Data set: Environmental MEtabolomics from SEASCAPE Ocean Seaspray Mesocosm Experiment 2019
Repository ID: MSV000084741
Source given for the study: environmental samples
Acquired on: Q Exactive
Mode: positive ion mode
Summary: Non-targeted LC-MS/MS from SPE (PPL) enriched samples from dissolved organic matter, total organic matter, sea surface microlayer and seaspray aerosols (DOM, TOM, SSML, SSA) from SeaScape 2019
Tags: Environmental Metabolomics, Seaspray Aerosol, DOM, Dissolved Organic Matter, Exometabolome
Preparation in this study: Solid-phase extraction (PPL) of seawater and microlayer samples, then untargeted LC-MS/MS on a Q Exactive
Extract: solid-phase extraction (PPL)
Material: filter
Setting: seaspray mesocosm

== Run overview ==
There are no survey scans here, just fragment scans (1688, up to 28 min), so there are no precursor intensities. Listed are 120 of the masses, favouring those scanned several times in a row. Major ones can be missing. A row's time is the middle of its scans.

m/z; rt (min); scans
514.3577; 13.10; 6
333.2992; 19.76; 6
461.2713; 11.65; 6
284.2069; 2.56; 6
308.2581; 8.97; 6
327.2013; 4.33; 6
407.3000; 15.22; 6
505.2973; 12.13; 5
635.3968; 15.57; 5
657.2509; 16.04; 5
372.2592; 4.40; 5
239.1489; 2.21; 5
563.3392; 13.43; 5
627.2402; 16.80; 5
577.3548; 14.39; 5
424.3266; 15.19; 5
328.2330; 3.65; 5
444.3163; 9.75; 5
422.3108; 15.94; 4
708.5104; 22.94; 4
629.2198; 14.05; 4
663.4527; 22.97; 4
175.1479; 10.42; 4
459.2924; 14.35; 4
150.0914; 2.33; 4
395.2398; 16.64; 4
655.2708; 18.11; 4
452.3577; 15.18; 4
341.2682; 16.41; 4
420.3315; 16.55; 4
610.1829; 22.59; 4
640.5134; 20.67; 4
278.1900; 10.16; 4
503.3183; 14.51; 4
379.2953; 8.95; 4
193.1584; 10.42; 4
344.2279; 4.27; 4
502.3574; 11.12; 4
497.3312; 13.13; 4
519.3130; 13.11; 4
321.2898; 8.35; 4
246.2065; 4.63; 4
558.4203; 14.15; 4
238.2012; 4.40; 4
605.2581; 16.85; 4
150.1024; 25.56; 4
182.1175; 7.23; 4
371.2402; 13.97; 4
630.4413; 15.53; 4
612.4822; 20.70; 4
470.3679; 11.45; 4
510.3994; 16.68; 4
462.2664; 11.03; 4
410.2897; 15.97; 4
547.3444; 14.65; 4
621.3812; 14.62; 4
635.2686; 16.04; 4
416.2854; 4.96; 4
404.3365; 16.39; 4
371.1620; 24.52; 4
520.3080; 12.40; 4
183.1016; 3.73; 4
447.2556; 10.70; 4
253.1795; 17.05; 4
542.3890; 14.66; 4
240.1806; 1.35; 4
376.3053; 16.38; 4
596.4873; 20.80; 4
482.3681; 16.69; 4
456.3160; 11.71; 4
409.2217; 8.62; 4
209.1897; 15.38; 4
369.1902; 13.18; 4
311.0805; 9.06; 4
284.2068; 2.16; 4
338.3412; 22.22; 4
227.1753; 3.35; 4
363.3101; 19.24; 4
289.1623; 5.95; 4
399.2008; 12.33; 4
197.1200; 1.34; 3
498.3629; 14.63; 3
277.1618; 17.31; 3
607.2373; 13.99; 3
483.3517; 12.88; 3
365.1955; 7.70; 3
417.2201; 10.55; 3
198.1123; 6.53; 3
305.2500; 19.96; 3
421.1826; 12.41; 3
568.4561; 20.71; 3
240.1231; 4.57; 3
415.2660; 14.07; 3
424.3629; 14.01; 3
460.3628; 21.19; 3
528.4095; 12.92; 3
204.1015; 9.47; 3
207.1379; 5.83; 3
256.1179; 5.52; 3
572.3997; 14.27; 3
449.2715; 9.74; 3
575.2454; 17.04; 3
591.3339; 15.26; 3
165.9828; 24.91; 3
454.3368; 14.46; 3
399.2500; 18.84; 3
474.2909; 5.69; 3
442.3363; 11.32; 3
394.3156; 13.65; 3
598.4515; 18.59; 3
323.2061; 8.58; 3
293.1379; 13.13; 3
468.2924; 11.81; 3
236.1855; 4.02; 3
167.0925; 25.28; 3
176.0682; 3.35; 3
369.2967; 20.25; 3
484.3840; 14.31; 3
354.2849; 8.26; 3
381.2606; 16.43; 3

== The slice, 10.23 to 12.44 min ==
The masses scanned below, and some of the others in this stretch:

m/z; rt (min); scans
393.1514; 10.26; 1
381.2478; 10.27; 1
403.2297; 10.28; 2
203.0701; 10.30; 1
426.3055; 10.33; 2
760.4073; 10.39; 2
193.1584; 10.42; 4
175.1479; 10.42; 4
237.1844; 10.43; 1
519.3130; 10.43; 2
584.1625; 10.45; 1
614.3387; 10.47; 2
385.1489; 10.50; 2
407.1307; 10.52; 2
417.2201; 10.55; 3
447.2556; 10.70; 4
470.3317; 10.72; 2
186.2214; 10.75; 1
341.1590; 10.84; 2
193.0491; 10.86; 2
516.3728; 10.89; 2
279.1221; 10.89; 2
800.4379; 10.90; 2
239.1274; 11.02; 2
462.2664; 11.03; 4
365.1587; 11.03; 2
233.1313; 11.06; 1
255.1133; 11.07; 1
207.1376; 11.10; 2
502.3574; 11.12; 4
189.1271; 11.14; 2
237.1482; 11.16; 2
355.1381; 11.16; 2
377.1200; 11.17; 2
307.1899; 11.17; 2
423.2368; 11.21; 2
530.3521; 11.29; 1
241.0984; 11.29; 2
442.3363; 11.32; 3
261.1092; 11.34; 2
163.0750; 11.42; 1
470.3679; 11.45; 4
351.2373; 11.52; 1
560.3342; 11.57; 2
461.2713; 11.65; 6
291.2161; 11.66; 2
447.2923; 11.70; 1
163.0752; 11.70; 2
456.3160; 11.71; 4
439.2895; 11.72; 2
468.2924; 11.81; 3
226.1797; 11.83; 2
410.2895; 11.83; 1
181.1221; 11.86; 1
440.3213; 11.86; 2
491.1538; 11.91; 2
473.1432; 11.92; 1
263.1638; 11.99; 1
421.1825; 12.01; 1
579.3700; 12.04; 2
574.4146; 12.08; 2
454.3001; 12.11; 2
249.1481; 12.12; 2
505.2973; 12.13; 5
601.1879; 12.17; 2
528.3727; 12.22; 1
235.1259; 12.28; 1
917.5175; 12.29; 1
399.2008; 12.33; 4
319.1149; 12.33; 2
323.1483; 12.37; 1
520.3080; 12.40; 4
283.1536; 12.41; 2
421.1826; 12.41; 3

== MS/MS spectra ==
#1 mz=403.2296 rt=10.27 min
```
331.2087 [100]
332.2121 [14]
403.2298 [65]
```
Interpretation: C18H36NaO8+; most likely C18H36O8 as [M+Na]+. No structure assigned.

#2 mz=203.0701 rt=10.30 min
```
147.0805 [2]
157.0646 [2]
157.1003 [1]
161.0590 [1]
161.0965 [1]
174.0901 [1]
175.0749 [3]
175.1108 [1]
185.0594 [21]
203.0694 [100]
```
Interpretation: C12H11O3+; most likely C12H10O3 as [M+H]+. No structure assigned.

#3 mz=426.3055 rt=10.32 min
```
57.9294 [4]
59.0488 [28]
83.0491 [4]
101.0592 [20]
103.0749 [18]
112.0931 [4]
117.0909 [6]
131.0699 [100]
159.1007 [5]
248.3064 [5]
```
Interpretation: Tentative composition C20H44NO8+.

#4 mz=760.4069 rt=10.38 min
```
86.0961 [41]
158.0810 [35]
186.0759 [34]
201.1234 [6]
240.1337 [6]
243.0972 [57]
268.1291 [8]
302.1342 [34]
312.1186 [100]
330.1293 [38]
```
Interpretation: Tentative composition C33H58N7O13+.

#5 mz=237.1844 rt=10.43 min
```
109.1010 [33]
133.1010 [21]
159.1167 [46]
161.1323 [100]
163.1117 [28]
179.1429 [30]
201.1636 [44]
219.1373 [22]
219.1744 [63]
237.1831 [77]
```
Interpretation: The ion is C15H25O2+.

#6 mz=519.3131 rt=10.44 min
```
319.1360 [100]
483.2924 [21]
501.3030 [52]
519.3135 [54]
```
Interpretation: Mass differences fit H2O to 501.3030, 2 H2O to 483.2924. Tentative formulas, best first: C30H47O5S+ 0.66. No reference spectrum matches.

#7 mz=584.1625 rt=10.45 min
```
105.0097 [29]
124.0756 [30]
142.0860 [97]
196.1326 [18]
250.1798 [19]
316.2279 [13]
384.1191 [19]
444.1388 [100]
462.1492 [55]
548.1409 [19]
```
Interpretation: Mass differences fit 2 H2O to 548.1409. Small ions: 142.0860 C7H12NO2+, 124.0756 C7H10NO+. No confident formula. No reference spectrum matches.

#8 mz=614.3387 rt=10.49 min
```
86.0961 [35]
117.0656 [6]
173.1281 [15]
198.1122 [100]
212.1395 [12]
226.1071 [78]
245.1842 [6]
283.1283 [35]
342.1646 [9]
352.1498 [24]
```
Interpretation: Tentative composition C28H48N5O10+.

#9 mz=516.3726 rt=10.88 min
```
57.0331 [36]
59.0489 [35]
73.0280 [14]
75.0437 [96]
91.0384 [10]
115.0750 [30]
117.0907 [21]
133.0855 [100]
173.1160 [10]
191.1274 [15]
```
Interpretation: C24H54NO10+; most likely C24H50O10 as [M+NH4]+. No structure assigned.

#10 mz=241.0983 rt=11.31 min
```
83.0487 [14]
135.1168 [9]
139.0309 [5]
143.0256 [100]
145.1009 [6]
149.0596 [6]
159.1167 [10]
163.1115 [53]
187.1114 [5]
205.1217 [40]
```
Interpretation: C13H18ClO2+; most likely C13H17ClO2 as [M+H]+. No structure assigned.

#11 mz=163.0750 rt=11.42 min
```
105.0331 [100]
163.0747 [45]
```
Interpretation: C10H11O2+; most likely C10H10O2 as [M+H]+. No structure assigned.

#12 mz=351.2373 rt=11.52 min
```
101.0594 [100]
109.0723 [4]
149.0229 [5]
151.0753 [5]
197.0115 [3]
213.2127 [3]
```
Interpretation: Tentative composition C17H35O7+. Another ion of the same compound would help confirm this.

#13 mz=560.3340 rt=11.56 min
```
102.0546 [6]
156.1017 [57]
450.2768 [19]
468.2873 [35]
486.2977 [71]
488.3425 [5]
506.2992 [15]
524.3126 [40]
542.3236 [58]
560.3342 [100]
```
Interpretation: Mass differences fit H2O to 542.3236, 2 H2O to 524.3126. Small ions: 156.1017 C8H14NO2+, 102.0546 C4H8NO2+. Tentative formulas, best first: C28H51NO8P+ 0.86; C33H47NNaO5+ 0.11. Top candidate: [M+H]+ of C28H50NO8P. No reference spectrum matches.

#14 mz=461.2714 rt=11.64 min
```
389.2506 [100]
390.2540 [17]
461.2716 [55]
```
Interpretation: C21H42NaO9+; most likely C21H42O9 as [M+Na]+. No structure assigned.
Ranked candidates for C21H42O9 [M+Na]+:
- 0.24 CC(O)COC(C)COC(C)COC(C)COC(C)COC(C)COCCC(=O)O
- 0.11 CC(O)COC(C)COC(C)COC(C)COC(C)COC(C)COC(C)C(=O)O (in silico)
- 0.65 not listed

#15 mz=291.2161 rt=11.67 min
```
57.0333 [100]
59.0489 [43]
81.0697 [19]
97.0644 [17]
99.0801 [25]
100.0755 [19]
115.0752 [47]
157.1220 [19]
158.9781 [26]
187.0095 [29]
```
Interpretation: Tentatively C=CCOCC(C)OCC(C)OCC(C)OCC(C)O or a related isomer (C15H30O5, [M+H]+).
Ranked candidates for C15H30O5 [M+H]+:
- 0.40 C=CCOCC(C)OCC(C)OCC(C)OCC(C)O
- 0.18 2-[2-[2-(2-prop-2-enoxypropoxy)propoxy]propoxy]propan-1-ol, C=CCOC(C)COC(C)COC(C)COC(C)CO
- 0.42 not listed

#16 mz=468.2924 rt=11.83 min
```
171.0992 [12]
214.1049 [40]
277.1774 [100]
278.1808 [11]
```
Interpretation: Tentative composition C23H43NNaO7+.

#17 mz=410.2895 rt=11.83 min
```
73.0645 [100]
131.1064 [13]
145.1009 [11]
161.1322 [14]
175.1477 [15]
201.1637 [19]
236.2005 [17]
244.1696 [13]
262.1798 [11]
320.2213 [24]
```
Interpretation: C23H40NO5+; most likely C23H39NO5 as [M+H]+. No structure assigned.

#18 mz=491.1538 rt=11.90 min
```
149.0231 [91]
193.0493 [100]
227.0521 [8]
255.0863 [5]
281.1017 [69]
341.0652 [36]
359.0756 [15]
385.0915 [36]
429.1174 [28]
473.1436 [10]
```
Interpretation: Tentatively O=C(OCCO)c1ccc(C(=O)OCCOC(=O)c2ccc(C(=O)OCCOCCO)cc2)cc1 or a related isomer (C24H26O11, [M+H]+). Class: Carboxylic acids and derivatives.
Ranked candidates for C24H26O11 [M+H]+:
- 0.24 O=C(OCCO)c1ccc(C(=O)OCCOC(=O)c2ccc(C(=O)OCCOCCO)cc2)cc1
- 0.76 not listed

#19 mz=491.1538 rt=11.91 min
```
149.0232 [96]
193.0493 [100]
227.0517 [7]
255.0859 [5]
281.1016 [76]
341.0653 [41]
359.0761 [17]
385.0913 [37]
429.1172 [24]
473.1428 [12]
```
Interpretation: The ion is C24H27O11+. Class: Carboxylic acids and derivatives.

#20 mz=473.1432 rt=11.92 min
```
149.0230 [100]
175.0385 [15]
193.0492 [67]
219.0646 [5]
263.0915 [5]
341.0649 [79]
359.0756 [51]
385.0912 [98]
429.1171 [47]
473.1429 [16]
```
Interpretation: Comes out with scan 18, and together they fit one molecule, C24H26O11, as [M+H]+ there and [M+H-H2O]+ here. Going by this scan only: Tentatively O=C1OCCOCCOC(=O)c2cccc(c2)C(=O)OCCOCCOC(=O)c2cccc1c2 or a related isomer (C24H24O10, [M+H]+). Class: Carboxylic acids and derivatives.

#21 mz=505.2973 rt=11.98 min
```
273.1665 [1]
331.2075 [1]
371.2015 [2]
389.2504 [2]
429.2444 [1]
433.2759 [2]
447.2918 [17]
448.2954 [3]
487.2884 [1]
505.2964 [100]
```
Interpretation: C23H46NaO10+; most likely C23H46O10 as [M+Na]+. No structure assigned.
Ranked candidates for C23H46O10 [M+Na]+:
- 0.12 CC(O)COC(C)COC(C)COC(C)COC(C)COC(C)COC(C)COCC(=O)O (in silico)
- 0.07 CC(CO)OCC(C)OCC(C)OCC(C)OCC(C)OCC(C)OCC(C)OCC(=O)O (in silico)
- 0.81 not listed

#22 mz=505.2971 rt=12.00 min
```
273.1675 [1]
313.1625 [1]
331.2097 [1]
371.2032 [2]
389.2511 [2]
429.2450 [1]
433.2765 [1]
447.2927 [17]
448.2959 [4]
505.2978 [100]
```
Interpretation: C23H46NaO10+; most likely C23H46O10 as [M+Na]+. No structure assigned.
Ranked candidates for C23H46O10 [M+Na]+:
- 0.12 CC(O)COC(C)COC(C)COC(C)COC(C)COC(C)COC(C)COCC(=O)O (in silico)
- 0.07 CC(CO)OCC(C)OCC(C)OCC(C)OCC(C)OCC(C)OCC(C)OCC(=O)O (in silico)
- 0.81 not listed

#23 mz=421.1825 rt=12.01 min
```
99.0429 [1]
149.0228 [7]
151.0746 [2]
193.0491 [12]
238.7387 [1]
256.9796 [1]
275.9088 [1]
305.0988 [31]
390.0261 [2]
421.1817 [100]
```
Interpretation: C20H30NaO8+; most likely C20H30O8 as [M+Na]+. No structure assigned. Class: Benzene and substituted derivatives.
Ranked candidates for C20H30O8 [M+Na]+:
- 0.23 bis[2-(2-ethoxyethoxy)ethyl] benzene-1,2-dicarboxylate, CCOCCOCCOC(=O)c1ccccc1C(=O)OCCOCCOCC
- 0.06 bis[2-(2-ethoxyethoxy)ethyl] benzene-1,3-dicarboxylate, CCOCCOCCOC(=O)c1cccc(C(=O)OCCOCCOCC)c1
- 0.05 bis[2-(2-ethoxyethoxy)ethyl] benzene-1,4-dicarboxylate, CCOCCOCCOC(=O)c1ccc(C(=O)OCCOCCOCC)cc1
- 0.04 bis[1-(1-ethoxyethoxy)ethyl] benzene-1,4-dicarboxylate, CCOC(C)OC(C)OC(=O)c1ccc(C(=O)OC(C)OC(C)OCC)cc1
- 0.04 CC(O)COCC(C)OC(=O)c1ccc(C(=O)OC(C)COCC(C)O)cc1
- 0.58 not listed

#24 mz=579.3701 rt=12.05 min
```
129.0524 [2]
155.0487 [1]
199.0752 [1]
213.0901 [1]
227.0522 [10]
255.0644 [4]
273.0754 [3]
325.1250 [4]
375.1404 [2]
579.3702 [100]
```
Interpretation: C27H56NaO11+; most likely C27H56O11 as [M+Na]+. No structure assigned. Another ion of the same compound would help confirm this.

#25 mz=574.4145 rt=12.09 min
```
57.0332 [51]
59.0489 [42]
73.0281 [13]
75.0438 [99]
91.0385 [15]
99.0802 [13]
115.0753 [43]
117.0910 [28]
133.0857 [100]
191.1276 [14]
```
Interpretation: Appears at about the same time as scan 24, and the two masses fit one molecule, C27H56O11, as [M+Na]+ there and [M+NH4]+ here. The ion is then C27H60NO11+.

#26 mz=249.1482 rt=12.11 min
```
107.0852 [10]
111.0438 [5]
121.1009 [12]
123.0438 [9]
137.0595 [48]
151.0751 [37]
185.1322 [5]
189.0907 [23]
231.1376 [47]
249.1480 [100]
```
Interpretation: C15H21O3+; most likely C15H20O3 as [M+H]+. No structure assigned.

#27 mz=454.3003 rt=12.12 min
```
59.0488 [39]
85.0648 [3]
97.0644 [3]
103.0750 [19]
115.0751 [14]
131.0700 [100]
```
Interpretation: Tentative composition C21H44NO9+.

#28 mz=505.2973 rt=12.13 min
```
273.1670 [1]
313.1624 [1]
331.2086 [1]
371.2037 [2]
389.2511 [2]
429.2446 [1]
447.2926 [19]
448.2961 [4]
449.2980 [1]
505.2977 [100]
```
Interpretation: C23H46NaO10+; most likely C23H46O10 as [M+Na]+. No structure assigned.
Ranked candidates for C23H46O10 [M+Na]+:
- 0.12 CC(O)COC(C)COC(C)COC(C)COC(C)COC(C)COC(C)COCC(=O)O (in silico)
- 0.07 CC(CO)OCC(C)OCC(C)OCC(C)OCC(C)OCC(C)OCC(C)OCC(=O)O (in silico)
- 0.81 not listed

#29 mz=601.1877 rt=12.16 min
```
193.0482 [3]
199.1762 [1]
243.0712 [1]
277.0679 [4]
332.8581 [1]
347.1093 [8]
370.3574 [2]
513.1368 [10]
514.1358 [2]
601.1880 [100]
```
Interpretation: C28H34NaO13+; most likely C28H34O13 as [M+Na]+. No structure assigned. A better scan would help confirm this.
Ranked candidates for C28H34O13 [M+Na]+:
- 0.20 O=C(OCCOCCO)c1ccccc1C(=O)OCCOCCOC(=O)c1ccccc1C(=O)OCCOCCO
- 0.12 O=C(OCCOCCO)c1ccc(C(=O)OCCOCCOC(=O)c2ccc(C(=O)OCCOCCO)cc2)cc1 (in silico)
- 0.03 O=C(OCCOCCO)c1cccc(C(=O)OCCOCCOC(=O)c2cccc(C(=O)OCCOCCO)c2)c1 (in silico)
- 0.65 not listed

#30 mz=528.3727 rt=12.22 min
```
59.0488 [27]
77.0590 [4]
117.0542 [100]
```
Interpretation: C25H54NO10+; most likely C25H50O10 as [M+NH4]+. No structure assigned.

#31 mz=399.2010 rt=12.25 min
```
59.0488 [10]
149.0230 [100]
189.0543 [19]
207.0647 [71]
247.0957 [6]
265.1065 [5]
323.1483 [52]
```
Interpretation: C20H31O8+; most likely C20H30O8 as [M+H]+. No structure assigned. Class: Benzene and substituted derivatives.
Ranked candidates for C20H30O8 [M+H]+:
- 0.21 bis[2-(2-hydroxypropoxy)propyl] benzene-1,4-dicarboxylate, CC(O)COC(C)COC(=O)c1ccc(C(=O)OCC(C)OCC(C)O)cc1
- 0.08 CC(O)COCC(C)OC(=O)c1ccc(C(=O)OC(C)COCC(C)O)cc1
- 0.06 bis[3-(3-hydroxypropoxy)propyl] benzene-1,4-dicarboxylate, O=C(OCCCOCCCO)c1ccc(C(=O)OCCCOCCCO)cc1
- 0.05 bis[3-(3-hydroxypropoxy)propyl] benzene-1,3-dicarboxylate, O=C(OCCCOCCCO)c1cccc(C(=O)OCCCOCCCO)c1
- 0.60 not listed

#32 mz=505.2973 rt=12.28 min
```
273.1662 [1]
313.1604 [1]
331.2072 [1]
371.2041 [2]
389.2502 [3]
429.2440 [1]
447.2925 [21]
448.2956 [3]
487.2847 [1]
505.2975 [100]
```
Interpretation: C23H46NaO10+; most likely C23H46O10 as [M+Na]+. No structure assigned.
Ranked candidates for C23H46O10 [M+Na]+:
- 0.12 CC(O)COC(C)COC(C)COC(C)COC(C)COC(C)COC(C)COCC(=O)O (in silico)
- 0.07 CC(CO)OCC(C)OCC(C)OCC(C)OCC(C)OCC(C)OCC(C)OCC(=O)O (in silico)
- 0.81 not listed

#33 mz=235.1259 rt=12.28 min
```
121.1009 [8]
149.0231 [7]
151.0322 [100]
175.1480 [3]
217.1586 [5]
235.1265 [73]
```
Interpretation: C13H19N2S+; most likely C13H18N2S as [M+H]+. No structure assigned.

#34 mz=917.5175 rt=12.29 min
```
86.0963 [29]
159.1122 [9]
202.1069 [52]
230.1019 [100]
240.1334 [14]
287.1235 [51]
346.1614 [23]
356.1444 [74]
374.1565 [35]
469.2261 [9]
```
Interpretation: Small ions: 159.1122 C7H15N2O2+, 86.0963 C5H12N+. No confident formula. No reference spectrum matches.

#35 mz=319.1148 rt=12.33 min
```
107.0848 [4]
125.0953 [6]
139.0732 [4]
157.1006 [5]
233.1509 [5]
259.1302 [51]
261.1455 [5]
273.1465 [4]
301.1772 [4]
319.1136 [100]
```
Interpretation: Tentative composition C15H20NaO6+.
Ranked candidates for C15H20O6 [M+Na]+:
- 0.21 Deoxynivalenol, CC1=CC2OC3C(O)CC(C)(C34CO4)C2(CO)C(O)C1=O
- 0.07 CC1=C(O)C(=O)C2(CO)C(C1)OC1C(O)CC2(C)C12CO2
- 0.72 not listed

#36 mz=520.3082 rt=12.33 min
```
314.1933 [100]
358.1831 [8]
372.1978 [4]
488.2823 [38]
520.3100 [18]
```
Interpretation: Precursor ion composition C29H46NO5S+; no structure assigned.

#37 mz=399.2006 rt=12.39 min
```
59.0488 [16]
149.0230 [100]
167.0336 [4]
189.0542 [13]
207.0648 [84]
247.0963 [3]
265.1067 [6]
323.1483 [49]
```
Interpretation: C20H31O8+; most likely C20H30O8 as [M+H]+. No structure assigned. Class: Benzene and substituted derivatives.
Ranked candidates for C20H30O8 [M+H]+:
- 0.21 bis[2-(2-hydroxypropoxy)propyl] benzene-1,4-dicarboxylate, CC(O)COC(C)COC(=O)c1ccc(C(=O)OCC(C)OCC(C)O)cc1
- 0.08 CC(O)COCC(C)OC(=O)c1ccc(C(=O)OC(C)COCC(C)O)cc1
- 0.06 bis[3-(3-hydroxypropoxy)propyl] benzene-1,4-dicarboxylate, O=C(OCCCOCCCO)c1ccc(C(=O)OCCCOCCCO)cc1
- 0.05 bis[3-(3-hydroxypropoxy)propyl] benzene-1,3-dicarboxylate, O=C(OCCCOCCCO)c1cccc(C(=O)OCCCOCCCO)c1
- 0.60 not listed

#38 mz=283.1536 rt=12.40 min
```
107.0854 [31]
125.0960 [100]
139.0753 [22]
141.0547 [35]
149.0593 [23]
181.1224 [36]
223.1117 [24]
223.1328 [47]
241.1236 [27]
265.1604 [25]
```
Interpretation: The ion is C15H23O5+.

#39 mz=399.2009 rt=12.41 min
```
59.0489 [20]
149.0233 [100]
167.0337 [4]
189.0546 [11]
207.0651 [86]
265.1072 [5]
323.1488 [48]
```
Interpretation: C20H31O8+; most likely C20H30O8 as [M+H]+. No structure assigned. Class: Benzene and substituted derivatives.
Ranked candidates for C20H30O8 [M+H]+:
- 0.21 bis[2-(2-hydroxypropoxy)propyl] benzene-1,4-dicarboxylate, CC(O)COC(C)COC(=O)c1ccc(C(=O)OCC(C)OCC(C)O)cc1
- 0.08 CC(O)COCC(C)OC(=O)c1ccc(C(=O)OC(C)COCC(C)O)cc1
- 0.06 bis[3-(3-hydroxypropoxy)propyl] benzene-1,4-dicarboxylate, O=C(OCCCOCCCO)c1ccc(C(=O)OCCCOCCCO)cc1
- 0.05 bis[3-(3-hydroxypropoxy)propyl] benzene-1,3-dicarboxylate, O=C(OCCCOCCCO)c1cccc(C(=O)OCCCOCCCO)c1
- 0.60 not listed

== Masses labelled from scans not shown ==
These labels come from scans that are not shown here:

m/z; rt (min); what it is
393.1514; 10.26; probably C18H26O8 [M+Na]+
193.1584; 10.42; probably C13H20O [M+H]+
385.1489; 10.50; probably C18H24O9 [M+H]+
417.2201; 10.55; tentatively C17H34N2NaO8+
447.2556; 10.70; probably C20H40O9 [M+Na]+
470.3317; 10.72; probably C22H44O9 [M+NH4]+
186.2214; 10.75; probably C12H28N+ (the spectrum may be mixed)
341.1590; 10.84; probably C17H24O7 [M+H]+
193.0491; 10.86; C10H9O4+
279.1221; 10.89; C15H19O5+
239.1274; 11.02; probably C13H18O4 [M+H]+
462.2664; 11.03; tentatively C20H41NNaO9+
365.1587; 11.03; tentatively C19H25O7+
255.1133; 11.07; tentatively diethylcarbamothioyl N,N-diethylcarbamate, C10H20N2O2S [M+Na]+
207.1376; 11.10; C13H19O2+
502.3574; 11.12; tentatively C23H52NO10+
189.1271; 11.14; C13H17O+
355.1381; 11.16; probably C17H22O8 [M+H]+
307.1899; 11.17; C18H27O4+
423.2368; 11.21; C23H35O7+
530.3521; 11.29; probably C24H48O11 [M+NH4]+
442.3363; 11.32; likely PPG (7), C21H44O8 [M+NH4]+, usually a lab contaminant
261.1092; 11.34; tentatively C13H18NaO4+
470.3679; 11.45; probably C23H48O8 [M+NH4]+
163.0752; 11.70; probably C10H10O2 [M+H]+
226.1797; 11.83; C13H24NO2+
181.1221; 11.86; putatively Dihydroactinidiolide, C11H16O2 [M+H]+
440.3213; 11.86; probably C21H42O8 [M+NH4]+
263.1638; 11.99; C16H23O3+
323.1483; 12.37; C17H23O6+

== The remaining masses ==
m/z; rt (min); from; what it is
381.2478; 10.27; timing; probably [M+H]+ of the molecule that gives 403.2297 (C18H36O8)
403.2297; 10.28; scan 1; probably C18H36O8 [M+Na]+
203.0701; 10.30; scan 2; probably C12H10O3 [M+H]+
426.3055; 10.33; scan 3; tentatively C20H44NO8+
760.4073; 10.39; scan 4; tentatively C33H58N7O13+
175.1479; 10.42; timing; probably [M+H-H2O]+ of the molecule that gives 193.1584 (C13H20O)
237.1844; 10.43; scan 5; C15H25O2+
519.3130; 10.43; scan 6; unassigned
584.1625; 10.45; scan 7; unassigned
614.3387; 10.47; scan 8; tentatively C28H48N5O10+
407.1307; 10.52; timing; probably [M+Na]+ of the molecule that gives 385.1489 (C18H24O9)
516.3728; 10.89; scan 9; probably C24H50O10 [M+NH4]+
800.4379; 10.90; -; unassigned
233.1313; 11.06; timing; probably [M+H]+ of the molecule that gives 255.1133 (tentatively diethylcarbamothioyl N,N-diethylcarbamate)
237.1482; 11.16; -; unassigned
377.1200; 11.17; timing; probably [M+Na]+ of the molecule that gives 355.1381 (C17H22O8)
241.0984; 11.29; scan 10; probably C13H17ClO2 [M+H]+
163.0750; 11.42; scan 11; probably C10H10O2 [M+H]+
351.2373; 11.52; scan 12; tentatively C17H35O7+
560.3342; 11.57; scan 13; unassigned
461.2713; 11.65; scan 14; probably C21H42O9 [M+Na]+
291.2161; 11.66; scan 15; tentatively C=CCOCC(C)OCC(C)OCC(C)OCC(C)O or an isomer, C15H30O5 [M+H]+, usually a lab contaminant
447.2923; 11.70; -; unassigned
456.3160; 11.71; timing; probably [M+NH4]+ of the molecule that gives 461.2713 (C21H42O9)
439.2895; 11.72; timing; probably [M+H]+ of the molecule that gives 461.2713 (C21H42O9)
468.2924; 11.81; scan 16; tentatively C23H43NNaO7+
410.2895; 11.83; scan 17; probably C23H39NO5 [M+H]+
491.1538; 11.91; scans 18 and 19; tentatively O=C(OCCO)c1ccc(C(=O)OCCOC(=O)c2ccc(C(=O)OCCOCCO)cc2)cc1 or an isomer, C24H26O11 [M+H]+, usually a lab contaminant
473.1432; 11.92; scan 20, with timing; tentatively O=C1OCCOCCOC(=O)c2cccc(c2)C(=O)OCCOCCOC(=O)c2cccc1c2 or an isomer, C24H24O10 [M+H]+, usually a lab contaminant, though it may just be [M+H-H2O]+ of the molecule that gives 491.1538 (C24H26O11), usually a lab contaminant
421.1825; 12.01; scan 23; probably C20H30O8 [M+Na]+
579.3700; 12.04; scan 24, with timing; probably [M+Na]+ of the molecule that gives 574.4146 (C27H56O11)
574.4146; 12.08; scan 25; probably C27H56O11 [M+NH4]+
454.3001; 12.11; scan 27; tentatively C21H44NO9+
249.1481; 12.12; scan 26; probably C15H20O3 [M+H]+
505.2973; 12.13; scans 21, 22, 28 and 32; probably C23H46O10 [M+Na]+
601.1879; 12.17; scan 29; probably C28H34O13 [M+Na]+
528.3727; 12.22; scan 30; probably C25H50O10 [M+NH4]+
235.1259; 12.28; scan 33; probably C13H18N2S [M+H]+
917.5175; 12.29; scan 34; unassigned
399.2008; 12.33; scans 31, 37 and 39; probably C20H30O8 [M+H]+
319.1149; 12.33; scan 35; tentatively C15H20NaO6+
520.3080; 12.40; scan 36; C29H46NO5S+
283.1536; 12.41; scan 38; C15H23O5+
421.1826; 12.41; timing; probably [M+Na]+ of the molecule that gives 399.2008 (C20H30O8)

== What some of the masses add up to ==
- At 10.28 min, 2 masses probably come from one molecule, C18H36O8: 403.2297 [M+Na]+ and 381.2478 [M+H]+.
- At 10.42 min, 2 masses probably come from one molecule, C13H20O: 193.1584 [M+H]+ and 175.1479 [M+H-H2O]+.
- At 10.50 min, 2 masses probably come from one molecule, C18H24O9: 385.1489 [M+H]+ and 407.1307 [M+Na]+.
- At 11.07 min, 2 masses probably come from one molecule, tentatively diethylcarbamothioyl N,N-diethylcarbamate (C10H20N2O2S): 255.1133 [M+Na]+ and 233.1313 [M+H]+.
- At 11.16 min, 2 masses probably come from one molecule, C17H22O8: 355.1381 [M+H]+ and 377.1200 [M+Na]+.
- At 11.65 min, 3 masses probably come from one molecule, C21H42O9: 461.2713 [M+Na]+, 439.2895 [M+H]+ and 456.3160 [M+NH4]+.
- At 12.08 min, 2 masses probably come from one molecule, C27H56O11: 574.4146 [M+NH4]+ and 579.3700 [M+Na]+.
- At 12.33 min, 2 masses probably come from one molecule, C20H30O8: 399.2008 [M+H]+ and 421.1826 [M+Na]+.